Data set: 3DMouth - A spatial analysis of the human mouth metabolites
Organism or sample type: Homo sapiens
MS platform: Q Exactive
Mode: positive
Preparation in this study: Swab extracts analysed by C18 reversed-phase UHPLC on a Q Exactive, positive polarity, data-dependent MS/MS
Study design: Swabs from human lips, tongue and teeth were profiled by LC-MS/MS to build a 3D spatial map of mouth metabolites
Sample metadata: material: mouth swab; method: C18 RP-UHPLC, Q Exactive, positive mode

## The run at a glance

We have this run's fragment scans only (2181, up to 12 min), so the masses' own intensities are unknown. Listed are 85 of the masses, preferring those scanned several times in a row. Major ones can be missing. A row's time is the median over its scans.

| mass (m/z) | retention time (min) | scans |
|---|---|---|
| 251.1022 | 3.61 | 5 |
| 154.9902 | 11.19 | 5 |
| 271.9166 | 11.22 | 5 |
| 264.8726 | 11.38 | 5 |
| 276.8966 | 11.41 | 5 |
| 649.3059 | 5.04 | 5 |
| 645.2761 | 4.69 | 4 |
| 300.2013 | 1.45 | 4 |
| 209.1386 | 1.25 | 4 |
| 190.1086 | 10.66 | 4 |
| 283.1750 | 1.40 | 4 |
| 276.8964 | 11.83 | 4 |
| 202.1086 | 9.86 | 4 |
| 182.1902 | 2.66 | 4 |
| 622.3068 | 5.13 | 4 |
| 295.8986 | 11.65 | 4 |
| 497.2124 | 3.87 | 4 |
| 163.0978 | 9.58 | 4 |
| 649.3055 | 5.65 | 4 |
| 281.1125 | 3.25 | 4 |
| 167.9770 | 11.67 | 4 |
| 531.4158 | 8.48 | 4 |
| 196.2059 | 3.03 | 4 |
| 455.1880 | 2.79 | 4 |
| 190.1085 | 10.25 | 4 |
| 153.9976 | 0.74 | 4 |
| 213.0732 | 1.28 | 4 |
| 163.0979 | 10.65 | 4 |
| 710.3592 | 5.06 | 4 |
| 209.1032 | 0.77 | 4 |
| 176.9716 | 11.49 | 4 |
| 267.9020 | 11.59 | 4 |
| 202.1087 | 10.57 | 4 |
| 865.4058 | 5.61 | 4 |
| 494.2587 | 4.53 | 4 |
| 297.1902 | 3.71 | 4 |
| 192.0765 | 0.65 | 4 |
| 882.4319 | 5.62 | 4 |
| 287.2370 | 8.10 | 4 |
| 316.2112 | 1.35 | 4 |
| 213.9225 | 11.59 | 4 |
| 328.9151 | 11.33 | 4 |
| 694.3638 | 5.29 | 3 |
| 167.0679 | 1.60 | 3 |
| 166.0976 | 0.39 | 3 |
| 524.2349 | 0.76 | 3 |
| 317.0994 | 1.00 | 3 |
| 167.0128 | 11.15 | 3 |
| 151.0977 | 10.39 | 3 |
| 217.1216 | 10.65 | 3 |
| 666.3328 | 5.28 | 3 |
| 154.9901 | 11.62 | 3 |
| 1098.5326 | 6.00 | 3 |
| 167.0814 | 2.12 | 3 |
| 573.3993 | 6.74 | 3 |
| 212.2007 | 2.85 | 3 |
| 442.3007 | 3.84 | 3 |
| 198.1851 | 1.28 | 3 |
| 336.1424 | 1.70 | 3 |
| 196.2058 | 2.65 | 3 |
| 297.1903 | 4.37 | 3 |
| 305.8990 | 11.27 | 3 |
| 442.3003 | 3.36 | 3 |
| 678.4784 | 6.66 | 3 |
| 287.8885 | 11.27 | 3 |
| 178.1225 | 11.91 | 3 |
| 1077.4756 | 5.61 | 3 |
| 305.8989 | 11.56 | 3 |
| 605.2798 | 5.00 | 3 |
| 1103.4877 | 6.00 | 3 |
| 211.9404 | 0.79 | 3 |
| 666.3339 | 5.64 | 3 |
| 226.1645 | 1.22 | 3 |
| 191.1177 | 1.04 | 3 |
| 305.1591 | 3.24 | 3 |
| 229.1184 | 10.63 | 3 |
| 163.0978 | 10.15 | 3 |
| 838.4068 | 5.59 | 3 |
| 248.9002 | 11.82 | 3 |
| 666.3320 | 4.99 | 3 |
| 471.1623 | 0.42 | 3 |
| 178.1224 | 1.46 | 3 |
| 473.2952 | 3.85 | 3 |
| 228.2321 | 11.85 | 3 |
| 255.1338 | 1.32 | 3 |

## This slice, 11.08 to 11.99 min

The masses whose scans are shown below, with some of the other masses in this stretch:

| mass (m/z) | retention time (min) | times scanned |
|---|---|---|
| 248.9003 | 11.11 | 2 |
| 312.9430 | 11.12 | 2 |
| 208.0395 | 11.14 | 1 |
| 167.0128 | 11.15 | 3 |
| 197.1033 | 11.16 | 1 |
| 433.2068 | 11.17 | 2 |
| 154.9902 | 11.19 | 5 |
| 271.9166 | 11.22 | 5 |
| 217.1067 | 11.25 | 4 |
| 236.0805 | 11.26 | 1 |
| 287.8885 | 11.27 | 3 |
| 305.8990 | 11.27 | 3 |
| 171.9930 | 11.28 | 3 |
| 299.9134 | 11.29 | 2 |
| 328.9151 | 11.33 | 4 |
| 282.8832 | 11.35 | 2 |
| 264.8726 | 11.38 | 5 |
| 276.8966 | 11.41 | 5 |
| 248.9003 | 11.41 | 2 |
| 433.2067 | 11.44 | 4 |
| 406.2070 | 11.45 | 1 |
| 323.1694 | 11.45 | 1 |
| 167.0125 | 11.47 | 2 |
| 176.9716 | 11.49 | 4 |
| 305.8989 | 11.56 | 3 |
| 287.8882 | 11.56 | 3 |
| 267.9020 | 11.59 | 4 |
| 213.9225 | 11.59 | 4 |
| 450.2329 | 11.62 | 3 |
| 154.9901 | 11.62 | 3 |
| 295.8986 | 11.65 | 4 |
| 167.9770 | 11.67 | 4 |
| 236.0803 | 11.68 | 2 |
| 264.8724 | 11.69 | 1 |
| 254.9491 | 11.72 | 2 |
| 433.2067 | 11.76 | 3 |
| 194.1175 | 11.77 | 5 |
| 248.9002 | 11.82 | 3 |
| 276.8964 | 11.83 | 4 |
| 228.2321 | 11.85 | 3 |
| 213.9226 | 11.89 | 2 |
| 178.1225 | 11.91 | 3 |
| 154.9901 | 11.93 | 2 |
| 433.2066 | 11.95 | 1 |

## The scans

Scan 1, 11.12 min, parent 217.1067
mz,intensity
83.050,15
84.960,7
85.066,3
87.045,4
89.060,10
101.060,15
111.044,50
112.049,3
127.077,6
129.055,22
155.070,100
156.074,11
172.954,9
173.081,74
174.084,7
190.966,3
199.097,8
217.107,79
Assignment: Composition C10H17O5+; not identified further. Estimated probability 0.99.

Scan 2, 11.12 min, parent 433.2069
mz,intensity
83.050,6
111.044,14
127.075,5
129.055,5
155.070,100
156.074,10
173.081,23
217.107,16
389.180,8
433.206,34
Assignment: Composition C20H33O10+; not identified further. Estimated probability 0.94. Class: Carboxylic acids and derivatives.

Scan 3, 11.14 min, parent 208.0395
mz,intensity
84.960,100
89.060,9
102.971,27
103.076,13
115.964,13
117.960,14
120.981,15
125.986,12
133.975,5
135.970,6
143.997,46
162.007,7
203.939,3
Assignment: Probably not a sample metabolite as such: calcium adduct ion, CaC7H10N3O2+. Estimated probability 0.80.

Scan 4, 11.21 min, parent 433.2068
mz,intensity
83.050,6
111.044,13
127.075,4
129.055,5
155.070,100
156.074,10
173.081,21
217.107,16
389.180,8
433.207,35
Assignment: Composition C20H33O10+; not identified further. Estimated probability 0.94. Class: Carboxylic acids and derivatives.

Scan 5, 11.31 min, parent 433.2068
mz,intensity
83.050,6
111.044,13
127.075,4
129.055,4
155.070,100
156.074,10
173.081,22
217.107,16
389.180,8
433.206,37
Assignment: Composition C20H33O10+; not identified further. Estimated probability 0.94. Class: Carboxylic acids and derivatives.

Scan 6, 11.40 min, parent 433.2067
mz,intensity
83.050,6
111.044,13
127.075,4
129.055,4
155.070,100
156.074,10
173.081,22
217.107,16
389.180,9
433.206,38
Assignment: Composition C20H33O10+; not identified further. Estimated probability 0.94. Class: Carboxylic acids and derivatives.

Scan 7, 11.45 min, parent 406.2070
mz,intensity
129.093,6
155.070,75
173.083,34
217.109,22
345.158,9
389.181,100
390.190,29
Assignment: Composition C18H32NO9+; not identified further. Estimated probability 0.99. Class: Carboxylic acids and derivatives.

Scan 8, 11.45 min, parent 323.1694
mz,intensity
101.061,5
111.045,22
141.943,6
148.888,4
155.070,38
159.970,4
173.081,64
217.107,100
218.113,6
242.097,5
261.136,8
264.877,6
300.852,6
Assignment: Composition C14H27O8+; not identified further. Estimated probability 0.98. Class: Fatty Acyls.

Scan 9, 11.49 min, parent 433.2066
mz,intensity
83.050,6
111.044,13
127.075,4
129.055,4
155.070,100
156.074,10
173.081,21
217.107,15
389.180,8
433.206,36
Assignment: Composition C20H33O10+; not identified further. Estimated probability 0.94. Class: Carboxylic acids and derivatives.

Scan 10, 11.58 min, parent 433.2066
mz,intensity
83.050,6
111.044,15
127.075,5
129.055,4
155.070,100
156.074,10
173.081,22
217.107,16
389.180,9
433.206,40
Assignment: Composition C20H33O10+; not identified further. Estimated probability 0.94. Class: Carboxylic acids and derivatives.

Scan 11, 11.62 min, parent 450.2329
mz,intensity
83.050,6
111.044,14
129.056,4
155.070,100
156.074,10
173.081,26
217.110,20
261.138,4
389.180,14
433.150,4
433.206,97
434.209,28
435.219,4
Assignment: Composition C20H36NO10+; not identified further. Estimated probability 0.99. Class: Carboxylic acids and derivatives.

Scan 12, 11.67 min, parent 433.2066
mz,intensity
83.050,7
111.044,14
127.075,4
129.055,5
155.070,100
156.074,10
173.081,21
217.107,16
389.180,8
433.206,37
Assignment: Composition C20H33O10+; not identified further. Estimated probability 0.94. Class: Carboxylic acids and derivatives.

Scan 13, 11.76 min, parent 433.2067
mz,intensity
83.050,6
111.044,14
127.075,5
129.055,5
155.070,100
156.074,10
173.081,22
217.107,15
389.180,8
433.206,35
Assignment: Composition C20H33O10+; not identified further. Estimated probability 0.94. Class: Carboxylic acids and derivatives.

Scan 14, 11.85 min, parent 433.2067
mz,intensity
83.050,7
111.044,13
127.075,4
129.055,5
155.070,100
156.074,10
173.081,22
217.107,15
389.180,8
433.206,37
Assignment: Composition C20H33O10+; not identified further. Estimated probability 0.94. Class: Carboxylic acids and derivatives.

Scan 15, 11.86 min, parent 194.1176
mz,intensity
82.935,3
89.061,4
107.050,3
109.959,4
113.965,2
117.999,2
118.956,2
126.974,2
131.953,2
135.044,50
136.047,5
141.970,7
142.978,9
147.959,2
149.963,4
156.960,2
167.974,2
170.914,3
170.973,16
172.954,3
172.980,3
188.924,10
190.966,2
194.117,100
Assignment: Composition C11H16NO2+; not identified further. Estimated probability 0.90.

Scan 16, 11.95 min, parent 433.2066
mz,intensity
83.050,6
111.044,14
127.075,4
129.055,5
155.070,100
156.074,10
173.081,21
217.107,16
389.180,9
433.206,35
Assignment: Composition C20H33O10+; not identified further. Estimated probability 0.94. Class: Carboxylic acids and derivatives.

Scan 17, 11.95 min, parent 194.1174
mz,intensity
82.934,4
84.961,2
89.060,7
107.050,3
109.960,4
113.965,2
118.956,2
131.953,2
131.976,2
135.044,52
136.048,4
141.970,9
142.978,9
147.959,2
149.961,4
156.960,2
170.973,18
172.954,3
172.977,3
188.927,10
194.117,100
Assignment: Composition C11H16NO2+; not identified further. Estimated probability 0.90.

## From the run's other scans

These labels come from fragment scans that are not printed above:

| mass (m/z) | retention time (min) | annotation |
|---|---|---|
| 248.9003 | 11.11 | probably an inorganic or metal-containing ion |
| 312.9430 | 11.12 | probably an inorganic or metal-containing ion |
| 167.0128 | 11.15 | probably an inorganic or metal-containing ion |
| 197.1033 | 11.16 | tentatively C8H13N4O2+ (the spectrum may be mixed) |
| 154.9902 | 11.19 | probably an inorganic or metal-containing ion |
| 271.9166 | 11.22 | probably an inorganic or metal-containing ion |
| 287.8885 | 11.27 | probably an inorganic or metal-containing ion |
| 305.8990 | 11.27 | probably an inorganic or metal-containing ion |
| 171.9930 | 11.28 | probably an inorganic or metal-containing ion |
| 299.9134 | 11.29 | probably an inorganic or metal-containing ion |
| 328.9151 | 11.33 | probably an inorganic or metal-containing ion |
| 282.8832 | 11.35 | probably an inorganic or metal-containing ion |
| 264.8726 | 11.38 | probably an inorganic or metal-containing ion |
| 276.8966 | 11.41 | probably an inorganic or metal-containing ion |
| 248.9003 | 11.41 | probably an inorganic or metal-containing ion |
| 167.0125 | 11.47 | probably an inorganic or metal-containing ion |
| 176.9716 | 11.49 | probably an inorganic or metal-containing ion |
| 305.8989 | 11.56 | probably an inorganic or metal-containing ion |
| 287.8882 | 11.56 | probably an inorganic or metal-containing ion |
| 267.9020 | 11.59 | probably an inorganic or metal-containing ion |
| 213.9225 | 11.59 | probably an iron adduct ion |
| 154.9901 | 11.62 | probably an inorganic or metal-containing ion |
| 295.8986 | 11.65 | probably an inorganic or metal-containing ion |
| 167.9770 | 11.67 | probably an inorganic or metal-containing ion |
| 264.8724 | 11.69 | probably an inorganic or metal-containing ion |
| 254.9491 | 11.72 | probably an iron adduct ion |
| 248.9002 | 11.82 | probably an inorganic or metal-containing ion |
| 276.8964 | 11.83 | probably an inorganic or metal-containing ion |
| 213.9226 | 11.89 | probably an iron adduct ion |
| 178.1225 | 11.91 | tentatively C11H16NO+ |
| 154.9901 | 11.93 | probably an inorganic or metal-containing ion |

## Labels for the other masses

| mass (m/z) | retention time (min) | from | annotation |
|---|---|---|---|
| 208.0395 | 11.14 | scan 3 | probably a calcium adduct ion |
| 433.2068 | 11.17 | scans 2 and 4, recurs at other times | C20H33O10+ (perhaps background, or a peak's tail) |
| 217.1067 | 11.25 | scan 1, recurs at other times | C10H17O5+ (perhaps background, or a peak's tail) |
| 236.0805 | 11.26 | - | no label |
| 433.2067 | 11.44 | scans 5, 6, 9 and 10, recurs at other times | C20H33O10+ (perhaps background, or a peak's tail) |
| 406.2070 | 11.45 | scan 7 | C18H32NO9+ |
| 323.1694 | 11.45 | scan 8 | C14H27O8+ |
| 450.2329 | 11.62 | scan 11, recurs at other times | C20H36NO10+ (perhaps background, or a peak's tail) |
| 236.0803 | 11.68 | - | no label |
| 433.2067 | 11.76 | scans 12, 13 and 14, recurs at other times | C20H33O10+ (perhaps background, or a peak's tail) |
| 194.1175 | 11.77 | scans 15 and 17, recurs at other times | C11H16NO2+ (perhaps background, or a peak's tail) |
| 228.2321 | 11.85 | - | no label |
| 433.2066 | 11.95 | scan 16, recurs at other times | C20H33O10+ (perhaps background, or a peak's tail) |